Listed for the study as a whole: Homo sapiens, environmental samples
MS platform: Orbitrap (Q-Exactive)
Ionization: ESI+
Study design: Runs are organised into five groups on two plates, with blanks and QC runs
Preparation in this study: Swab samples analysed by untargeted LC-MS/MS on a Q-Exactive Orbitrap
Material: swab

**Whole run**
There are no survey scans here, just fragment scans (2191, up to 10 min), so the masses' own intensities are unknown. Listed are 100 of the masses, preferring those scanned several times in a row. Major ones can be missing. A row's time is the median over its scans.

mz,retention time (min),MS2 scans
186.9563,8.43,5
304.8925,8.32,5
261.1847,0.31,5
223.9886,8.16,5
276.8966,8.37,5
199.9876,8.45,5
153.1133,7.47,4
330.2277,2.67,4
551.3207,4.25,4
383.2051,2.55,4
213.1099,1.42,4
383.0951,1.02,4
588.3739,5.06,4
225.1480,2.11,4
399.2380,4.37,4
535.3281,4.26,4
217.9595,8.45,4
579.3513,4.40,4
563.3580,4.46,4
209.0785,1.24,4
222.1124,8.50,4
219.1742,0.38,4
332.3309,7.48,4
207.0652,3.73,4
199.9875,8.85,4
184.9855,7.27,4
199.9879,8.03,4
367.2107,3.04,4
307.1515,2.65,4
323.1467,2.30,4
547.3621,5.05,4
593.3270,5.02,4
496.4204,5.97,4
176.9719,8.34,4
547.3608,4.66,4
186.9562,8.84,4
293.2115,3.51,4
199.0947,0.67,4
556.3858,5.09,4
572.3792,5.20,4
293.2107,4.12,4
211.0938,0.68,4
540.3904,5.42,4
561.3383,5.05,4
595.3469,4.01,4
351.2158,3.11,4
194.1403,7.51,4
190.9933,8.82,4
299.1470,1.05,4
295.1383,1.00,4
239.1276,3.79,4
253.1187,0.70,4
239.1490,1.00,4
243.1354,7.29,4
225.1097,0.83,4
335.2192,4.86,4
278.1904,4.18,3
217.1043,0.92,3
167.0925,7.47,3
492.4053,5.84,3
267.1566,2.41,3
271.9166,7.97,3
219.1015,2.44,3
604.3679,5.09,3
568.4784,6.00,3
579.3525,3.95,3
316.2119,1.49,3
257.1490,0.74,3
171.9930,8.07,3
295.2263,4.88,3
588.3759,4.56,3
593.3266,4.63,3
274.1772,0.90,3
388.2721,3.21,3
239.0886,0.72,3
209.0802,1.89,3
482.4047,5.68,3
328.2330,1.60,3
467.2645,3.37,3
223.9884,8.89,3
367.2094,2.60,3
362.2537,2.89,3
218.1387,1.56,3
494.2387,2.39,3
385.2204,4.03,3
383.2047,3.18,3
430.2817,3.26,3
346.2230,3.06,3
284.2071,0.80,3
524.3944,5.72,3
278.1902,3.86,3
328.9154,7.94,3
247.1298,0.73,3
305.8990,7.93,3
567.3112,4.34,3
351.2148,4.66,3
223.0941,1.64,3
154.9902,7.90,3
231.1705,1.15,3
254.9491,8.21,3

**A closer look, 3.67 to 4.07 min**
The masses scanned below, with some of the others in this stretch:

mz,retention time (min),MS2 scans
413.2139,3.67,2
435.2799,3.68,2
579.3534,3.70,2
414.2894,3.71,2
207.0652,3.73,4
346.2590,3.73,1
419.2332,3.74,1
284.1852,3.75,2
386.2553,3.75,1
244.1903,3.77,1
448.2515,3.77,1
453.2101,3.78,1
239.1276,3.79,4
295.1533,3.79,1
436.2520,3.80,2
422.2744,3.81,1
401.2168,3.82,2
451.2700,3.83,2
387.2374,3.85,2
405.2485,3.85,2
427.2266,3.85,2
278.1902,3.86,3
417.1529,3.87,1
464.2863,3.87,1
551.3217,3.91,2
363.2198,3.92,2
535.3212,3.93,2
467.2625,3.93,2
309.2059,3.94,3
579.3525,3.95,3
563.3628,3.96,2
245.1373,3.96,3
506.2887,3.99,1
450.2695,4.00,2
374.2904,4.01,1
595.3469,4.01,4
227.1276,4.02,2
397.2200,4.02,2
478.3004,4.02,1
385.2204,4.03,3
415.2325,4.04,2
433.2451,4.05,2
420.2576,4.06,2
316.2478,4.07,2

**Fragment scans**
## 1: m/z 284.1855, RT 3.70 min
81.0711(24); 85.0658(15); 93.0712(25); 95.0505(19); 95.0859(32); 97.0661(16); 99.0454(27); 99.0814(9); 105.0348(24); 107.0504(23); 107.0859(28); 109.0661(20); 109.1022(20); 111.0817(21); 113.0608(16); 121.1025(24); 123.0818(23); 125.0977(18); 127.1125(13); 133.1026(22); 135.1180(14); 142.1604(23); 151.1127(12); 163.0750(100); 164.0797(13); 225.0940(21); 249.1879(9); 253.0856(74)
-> Composition C15H26NO4+; not identified further. A better scan would help confirm this.

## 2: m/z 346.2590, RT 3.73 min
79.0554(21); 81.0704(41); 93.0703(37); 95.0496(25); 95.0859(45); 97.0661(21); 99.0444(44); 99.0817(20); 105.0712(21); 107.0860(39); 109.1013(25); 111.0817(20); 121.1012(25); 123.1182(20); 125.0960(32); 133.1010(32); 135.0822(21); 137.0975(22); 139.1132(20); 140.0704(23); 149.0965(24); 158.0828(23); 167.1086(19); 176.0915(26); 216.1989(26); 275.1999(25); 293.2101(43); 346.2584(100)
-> Ion formula probably C18H36NO5+.

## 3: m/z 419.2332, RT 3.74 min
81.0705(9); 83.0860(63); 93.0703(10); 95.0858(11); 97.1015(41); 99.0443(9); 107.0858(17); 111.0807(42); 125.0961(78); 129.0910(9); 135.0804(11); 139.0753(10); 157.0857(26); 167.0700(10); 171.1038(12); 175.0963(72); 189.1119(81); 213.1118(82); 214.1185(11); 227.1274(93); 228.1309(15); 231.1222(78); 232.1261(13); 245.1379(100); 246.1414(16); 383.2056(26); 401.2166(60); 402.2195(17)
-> Fragments with one fitting formula: 157.0857 C8H13O3+, 135.0804 C9H11O+, 129.0910 C7H13O2+, 111.0807 C7H11O+, 107.0858 C8H11+, 99.0443 C5H7O2+, 97.1015 C7H13+, 95.0858 C7H11+, 93.0703 C7H9+, 83.0860 C6H11+, 81.0705 C6H9+.

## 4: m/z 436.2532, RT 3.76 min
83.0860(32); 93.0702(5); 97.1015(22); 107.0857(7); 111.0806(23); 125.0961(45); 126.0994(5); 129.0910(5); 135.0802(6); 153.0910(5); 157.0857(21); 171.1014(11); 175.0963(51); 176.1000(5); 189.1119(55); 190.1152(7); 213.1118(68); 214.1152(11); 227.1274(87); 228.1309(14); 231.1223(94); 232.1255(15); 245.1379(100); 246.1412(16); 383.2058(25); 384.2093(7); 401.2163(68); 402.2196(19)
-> Ion formula probably C20H38NO9+.
Peaks:
  83.0860 C6H11+
  93.0702 C7H9+
  97.1015 C7H13+
  107.0857 C8H11+
  111.0806 C7H11O+
  129.0910 C7H13O2+
  135.0802 C9H11O+
  153.0910 C9H13O2+
  157.0857 C8H13O3+
  171.1014 C9H15O3+
  175.0963 C8H15O4+
  189.1119 C9H17O4+
  213.1118 C11H17O4+
  227.1274 C12H19O4+
  231.1223 C11H19O5+
  245.1379 C12H21O5+ (loss of C8H17NO4)
  383.2058 C20H31O7+ (loss of 2 H2O + NH3)
  401.2163 C20H33O8+ (loss of H2O + NH3)

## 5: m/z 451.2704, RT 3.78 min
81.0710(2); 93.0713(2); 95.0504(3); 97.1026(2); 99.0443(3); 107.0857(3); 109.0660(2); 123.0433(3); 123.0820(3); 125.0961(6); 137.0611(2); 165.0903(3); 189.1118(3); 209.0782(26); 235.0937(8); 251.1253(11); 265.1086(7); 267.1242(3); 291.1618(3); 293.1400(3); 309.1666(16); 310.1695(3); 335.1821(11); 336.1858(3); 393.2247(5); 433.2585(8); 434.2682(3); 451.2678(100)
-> Fragments with one fitting formula: 107.0857 C8H11+, 99.0443 C5H7O2+.

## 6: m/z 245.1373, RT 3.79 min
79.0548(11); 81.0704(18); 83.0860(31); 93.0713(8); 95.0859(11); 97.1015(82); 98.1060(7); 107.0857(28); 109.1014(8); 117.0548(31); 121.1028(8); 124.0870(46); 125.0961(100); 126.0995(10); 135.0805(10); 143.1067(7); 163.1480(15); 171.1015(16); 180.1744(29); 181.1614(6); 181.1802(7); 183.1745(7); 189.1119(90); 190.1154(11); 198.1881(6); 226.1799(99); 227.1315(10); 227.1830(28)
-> Fragments with one fitting formula: 171.1015 C9H15O3+, 143.1067 C8H15O2+, 124.0870 C6H10N3+, 117.0548 C5H9O3+, 109.1014 C8H13+, 107.0857 C8H11+, 97.1015 C7H13+, 95.0859 C7H11+, 83.0860 C6H11+, 81.0704 C6H9+, 79.0548 C6H7+.

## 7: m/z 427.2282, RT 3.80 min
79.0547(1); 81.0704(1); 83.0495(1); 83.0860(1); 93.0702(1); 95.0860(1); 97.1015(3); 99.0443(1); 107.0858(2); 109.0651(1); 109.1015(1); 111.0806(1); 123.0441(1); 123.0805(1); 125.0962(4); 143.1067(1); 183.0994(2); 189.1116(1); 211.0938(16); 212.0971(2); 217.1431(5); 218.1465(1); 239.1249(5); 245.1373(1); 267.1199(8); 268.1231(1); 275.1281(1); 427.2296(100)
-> Ion formula probably C20H36NaO8+.
Peaks:
  79.0547 C6H7+
  81.0704 C6H9+
  83.0495 C5H7O+
  83.0860 C6H11+
  93.0702 C7H9+
  95.0860 C7H11+
  97.1015 C7H13+
  99.0443 C5H7O2+
  107.0858 C8H11+
  109.0651 C7H9O+
  109.1015 C8H13+
  111.0806 C7H11O+
  123.0441 C7H7O2+
  143.1067 C8H15O2+
  183.0994 C8H16NaO3+
  189.1116 C9H17O4+
  211.0938 C9H16NaO4+
  217.1431 C11H21O4+
  239.1249 C11H20NaO4+ (loss of C9H16O4)
  267.1199 C12H20NaO5+ (loss of C8H16O3)
  427.2296 precursor

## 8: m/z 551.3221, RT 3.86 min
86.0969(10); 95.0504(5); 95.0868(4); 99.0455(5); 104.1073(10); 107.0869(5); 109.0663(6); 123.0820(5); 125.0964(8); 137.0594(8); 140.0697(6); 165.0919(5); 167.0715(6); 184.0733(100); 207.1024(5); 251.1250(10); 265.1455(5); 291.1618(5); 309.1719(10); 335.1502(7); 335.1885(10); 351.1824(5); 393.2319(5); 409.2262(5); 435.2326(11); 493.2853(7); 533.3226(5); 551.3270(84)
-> Fragments with one fitting formula: 104.1073 C5H14NO+, 86.0969 C5H12N+.

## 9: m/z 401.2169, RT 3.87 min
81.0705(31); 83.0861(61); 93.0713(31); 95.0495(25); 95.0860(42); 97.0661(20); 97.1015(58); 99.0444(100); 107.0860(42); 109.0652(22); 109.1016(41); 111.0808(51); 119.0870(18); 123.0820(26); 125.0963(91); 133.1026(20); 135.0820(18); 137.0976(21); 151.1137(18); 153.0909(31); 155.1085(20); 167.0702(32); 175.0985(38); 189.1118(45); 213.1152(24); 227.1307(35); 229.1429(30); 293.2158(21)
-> Tentatively (AA-BD)2 cylic, O=C1CCCCC(=O)OCCCCOC(=O)CCCCC(=O)OCCCCO1 or a related isomer (C20H32O8, [M+H]+). A better scan would help confirm this.
Peaks:
  81.0705 C6H9+
  83.0861 C6H11+
  95.0495 C6H7O+
  95.0860 C7H11+
  97.1015 C7H13+
  99.0444 C5H7O2+
  107.0860 C8H11+
  109.0652 C7H9O+
  109.1016 C8H13+
  111.0808 C7H11O+
  153.0909 C9H13O2+
  167.0702 C9H11O3+
  189.1118 C9H17O4+
  229.1429 C12H21O4+ (loss of C8H12O4)
Candidates, with the chance of each:
  (AA-BD)2 cylic, O=C1CCCCC(=O)OCCCCOC(=O)CCCCC(=O)OCCCCO1 as [M+H]+: 0.40
  (AA-BD)2 linear, O=C(O)CCCCC(=O)OCCCCOC(=O)CCCCC(=O)OCCCCO as [M+H-H2O]+: 0.03
  none of these: 0.57

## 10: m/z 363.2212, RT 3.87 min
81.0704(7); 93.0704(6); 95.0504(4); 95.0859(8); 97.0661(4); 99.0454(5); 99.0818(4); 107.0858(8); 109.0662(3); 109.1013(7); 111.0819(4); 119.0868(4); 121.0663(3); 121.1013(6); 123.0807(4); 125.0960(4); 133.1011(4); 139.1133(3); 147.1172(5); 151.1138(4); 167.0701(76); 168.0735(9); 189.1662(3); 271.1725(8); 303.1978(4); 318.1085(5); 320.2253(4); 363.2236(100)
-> Fragments with one fitting formula: 147.1172 C11H15+, 133.1011 C10H13+, 109.1013 C8H13+, 107.0858 C8H11+, 95.0859 C7H11+, 93.0704 C7H9+, 81.0704 C6H9+.

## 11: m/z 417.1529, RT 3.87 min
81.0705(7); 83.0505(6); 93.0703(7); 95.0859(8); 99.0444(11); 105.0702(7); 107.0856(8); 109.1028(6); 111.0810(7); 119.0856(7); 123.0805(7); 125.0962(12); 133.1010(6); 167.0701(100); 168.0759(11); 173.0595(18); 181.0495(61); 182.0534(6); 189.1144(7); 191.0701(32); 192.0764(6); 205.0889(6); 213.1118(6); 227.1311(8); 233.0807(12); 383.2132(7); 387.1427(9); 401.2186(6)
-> Ion formula probably C22H25O8+. A better scan would help confirm this.
Peaks:
  81.0705 C6H9+
  93.0703 C7H9+
  95.0859 C7H11+
  99.0444 C5H7O2+
  105.0702 C8H9+
  107.0856 C8H11+
  111.0810 C7H11O+
  119.0856 C9H11+
  133.1010 C10H13+
  167.0701 C9H11O3+
  173.0595 C11H9O2+
  181.0495 C9H9O4+
  191.0701 C11H11O3+
  213.1118 C11H17O4+
  233.0807 C13H13O4+ (loss of C9H12O4)
  387.1427 C21H23O7+ (loss of CH2O)

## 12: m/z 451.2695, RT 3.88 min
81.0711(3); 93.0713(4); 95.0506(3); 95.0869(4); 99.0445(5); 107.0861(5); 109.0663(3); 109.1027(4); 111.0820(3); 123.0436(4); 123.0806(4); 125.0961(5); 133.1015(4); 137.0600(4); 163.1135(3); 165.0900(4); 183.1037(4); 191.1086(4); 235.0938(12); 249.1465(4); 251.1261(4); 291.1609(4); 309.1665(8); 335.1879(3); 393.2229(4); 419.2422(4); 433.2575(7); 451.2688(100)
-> Neutral losses: CH4O to 419.2422. Fragments with one fitting formula: 137.0600 C8H9O2+, 133.1015 C10H13+, 107.0861 C8H11+, 99.0445 C5H7O2+.

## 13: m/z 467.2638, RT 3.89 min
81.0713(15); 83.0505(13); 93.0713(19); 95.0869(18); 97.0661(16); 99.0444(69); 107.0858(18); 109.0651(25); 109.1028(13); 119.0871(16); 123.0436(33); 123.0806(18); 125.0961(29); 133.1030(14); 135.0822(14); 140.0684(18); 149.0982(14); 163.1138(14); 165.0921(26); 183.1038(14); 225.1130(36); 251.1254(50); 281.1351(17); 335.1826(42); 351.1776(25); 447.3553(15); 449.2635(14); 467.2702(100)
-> Fragments with one fitting formula: 109.0651 C7H9O+, 107.0858 C8H11+, 99.0444 C5H7O2+.

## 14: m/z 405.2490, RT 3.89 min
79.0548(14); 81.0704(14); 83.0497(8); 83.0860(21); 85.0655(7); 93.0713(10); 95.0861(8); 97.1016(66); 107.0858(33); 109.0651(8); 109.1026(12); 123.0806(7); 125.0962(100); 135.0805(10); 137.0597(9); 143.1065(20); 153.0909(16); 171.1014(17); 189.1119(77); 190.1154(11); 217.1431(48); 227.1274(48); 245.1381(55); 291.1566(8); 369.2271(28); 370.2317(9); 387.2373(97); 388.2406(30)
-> Ion formula probably C20H37O8+.
Peaks:
  79.0548 C6H7+
  81.0704 C6H9+
  83.0497 C5H7O+
  83.0860 C6H11+
  85.0655 C5H9O+
  95.0861 C7H11+
  97.1016 C7H13+
  107.0858 C8H11+
  109.0651 C7H9O+
  135.0805 C9H11O+
  137.0597 C8H9O2+
  143.1065 C8H15O2+
  153.0909 C9H13O2+
  171.1014 C9H15O3+
  189.1119 C9H17O4+
  217.1431 C11H21O4+ (loss of C9H16O4)
  227.1274 C12H19O4+ (loss of C8H18O4)
  245.1381 C12H21O5+ (loss of C8H16O3)
  369.2271 C20H33O6+ (loss of 2 H2O)
  387.2373 C20H35O7+ (loss of H2O)

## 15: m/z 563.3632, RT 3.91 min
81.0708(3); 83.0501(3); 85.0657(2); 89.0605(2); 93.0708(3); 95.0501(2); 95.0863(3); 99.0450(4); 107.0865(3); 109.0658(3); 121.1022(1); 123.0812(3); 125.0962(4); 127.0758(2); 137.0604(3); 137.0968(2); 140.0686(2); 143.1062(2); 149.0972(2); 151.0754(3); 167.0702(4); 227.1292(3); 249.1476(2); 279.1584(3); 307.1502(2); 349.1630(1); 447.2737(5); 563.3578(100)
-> Fragments with one fitting formula: 137.0968 C9H13O+, 127.0758 C7H11O2+.

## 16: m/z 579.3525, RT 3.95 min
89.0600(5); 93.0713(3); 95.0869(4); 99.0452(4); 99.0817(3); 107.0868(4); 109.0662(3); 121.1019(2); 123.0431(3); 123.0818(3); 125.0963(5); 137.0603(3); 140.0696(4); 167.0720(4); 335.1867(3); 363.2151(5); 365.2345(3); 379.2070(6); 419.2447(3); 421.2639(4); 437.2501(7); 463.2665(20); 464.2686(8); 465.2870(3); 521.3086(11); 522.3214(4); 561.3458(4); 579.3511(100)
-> Ion formula probably C32H51O9+. A better scan would help confirm this.

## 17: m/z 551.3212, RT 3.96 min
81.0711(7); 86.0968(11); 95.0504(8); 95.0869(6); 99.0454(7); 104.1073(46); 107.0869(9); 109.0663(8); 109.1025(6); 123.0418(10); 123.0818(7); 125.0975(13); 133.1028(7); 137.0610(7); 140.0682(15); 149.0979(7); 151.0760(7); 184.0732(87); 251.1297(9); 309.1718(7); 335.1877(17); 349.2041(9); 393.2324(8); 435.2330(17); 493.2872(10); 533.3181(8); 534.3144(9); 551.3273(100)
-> Fragments with one fitting formula: 151.0760 C9H11O2+, 104.1073 C5H14NO+, 86.0968 C5H12N+.

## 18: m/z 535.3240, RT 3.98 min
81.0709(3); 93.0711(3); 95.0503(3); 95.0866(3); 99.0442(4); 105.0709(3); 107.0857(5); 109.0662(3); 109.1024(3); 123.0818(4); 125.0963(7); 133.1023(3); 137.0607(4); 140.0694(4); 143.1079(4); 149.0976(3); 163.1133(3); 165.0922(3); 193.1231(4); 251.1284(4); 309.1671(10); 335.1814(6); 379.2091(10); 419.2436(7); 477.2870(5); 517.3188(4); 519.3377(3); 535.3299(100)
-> Fragments with one fitting formula: 107.0857 C8H11+, 99.0442 C5H7O2+.

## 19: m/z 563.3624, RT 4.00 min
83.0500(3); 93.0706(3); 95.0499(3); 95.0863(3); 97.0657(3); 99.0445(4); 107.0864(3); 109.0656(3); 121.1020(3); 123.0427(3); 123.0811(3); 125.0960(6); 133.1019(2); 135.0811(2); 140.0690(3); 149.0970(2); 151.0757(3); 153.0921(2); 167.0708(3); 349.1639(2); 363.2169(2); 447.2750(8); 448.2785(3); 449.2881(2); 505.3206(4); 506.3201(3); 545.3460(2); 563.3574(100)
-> Fragments with one fitting formula: 167.0708 C9H11O3+, 151.0757 C9H11O2+, 135.0811 C9H11O+, 99.0445 C5H7O2+, 93.0706 C7H9+.

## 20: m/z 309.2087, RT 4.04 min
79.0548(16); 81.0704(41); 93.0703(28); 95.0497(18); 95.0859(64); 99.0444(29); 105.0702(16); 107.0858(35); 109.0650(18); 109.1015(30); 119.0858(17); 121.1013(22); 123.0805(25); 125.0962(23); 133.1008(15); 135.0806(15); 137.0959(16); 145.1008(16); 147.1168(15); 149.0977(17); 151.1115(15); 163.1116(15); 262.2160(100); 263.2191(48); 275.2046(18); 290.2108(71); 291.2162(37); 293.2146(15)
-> Fragments with one fitting formula: 147.1168 C11H15+, 145.1008 C11H13+, 133.1008 C10H13+, 119.0858 C9H11+, 109.1015 C8H13+, 109.0650 C7H9O+, 107.0858 C8H11+, 105.0702 C8H9+, 99.0444 C5H7O2+, 95.0859 C7H11+, 95.0497 C6H7O+, 93.0703 C7H9+, 81.0704 C6H9+, 79.0548 C6H7+.

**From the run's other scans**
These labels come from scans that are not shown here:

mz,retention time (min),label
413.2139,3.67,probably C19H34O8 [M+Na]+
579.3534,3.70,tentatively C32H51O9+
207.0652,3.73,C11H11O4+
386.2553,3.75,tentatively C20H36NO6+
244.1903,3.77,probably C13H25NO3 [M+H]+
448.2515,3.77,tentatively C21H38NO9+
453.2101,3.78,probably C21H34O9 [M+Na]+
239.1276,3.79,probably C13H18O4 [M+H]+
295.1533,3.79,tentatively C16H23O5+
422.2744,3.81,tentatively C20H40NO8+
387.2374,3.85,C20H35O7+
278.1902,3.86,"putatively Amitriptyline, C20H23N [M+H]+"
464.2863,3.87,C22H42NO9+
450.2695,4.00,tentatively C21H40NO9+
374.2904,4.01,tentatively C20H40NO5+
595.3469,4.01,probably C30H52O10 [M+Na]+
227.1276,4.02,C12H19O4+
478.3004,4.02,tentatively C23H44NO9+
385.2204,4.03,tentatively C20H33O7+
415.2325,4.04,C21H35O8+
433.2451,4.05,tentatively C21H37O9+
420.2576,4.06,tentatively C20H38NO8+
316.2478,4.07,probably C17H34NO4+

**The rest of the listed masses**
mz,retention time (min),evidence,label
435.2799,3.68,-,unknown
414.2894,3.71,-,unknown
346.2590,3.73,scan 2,tentatively C18H36NO5+
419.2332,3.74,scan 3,unknown
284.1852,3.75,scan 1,probably C15H26NO4+
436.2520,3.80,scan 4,tentatively C20H38NO9+
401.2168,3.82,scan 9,"tentatively (AA-BD)2 cylic or an isomer, C20H32O8 [M+H]+, usually a lab contaminant"
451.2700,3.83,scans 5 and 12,unknown
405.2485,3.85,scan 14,tentatively C20H37O8+
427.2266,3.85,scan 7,tentatively C20H36NaO8+
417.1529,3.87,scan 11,tentatively C22H25O8+
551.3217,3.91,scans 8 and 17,unknown
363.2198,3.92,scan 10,unknown
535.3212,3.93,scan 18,unknown
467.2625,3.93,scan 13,unknown
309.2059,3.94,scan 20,unknown
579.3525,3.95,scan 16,tentatively C32H51O9+
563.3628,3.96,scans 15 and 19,unknown
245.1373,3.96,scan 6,unknown
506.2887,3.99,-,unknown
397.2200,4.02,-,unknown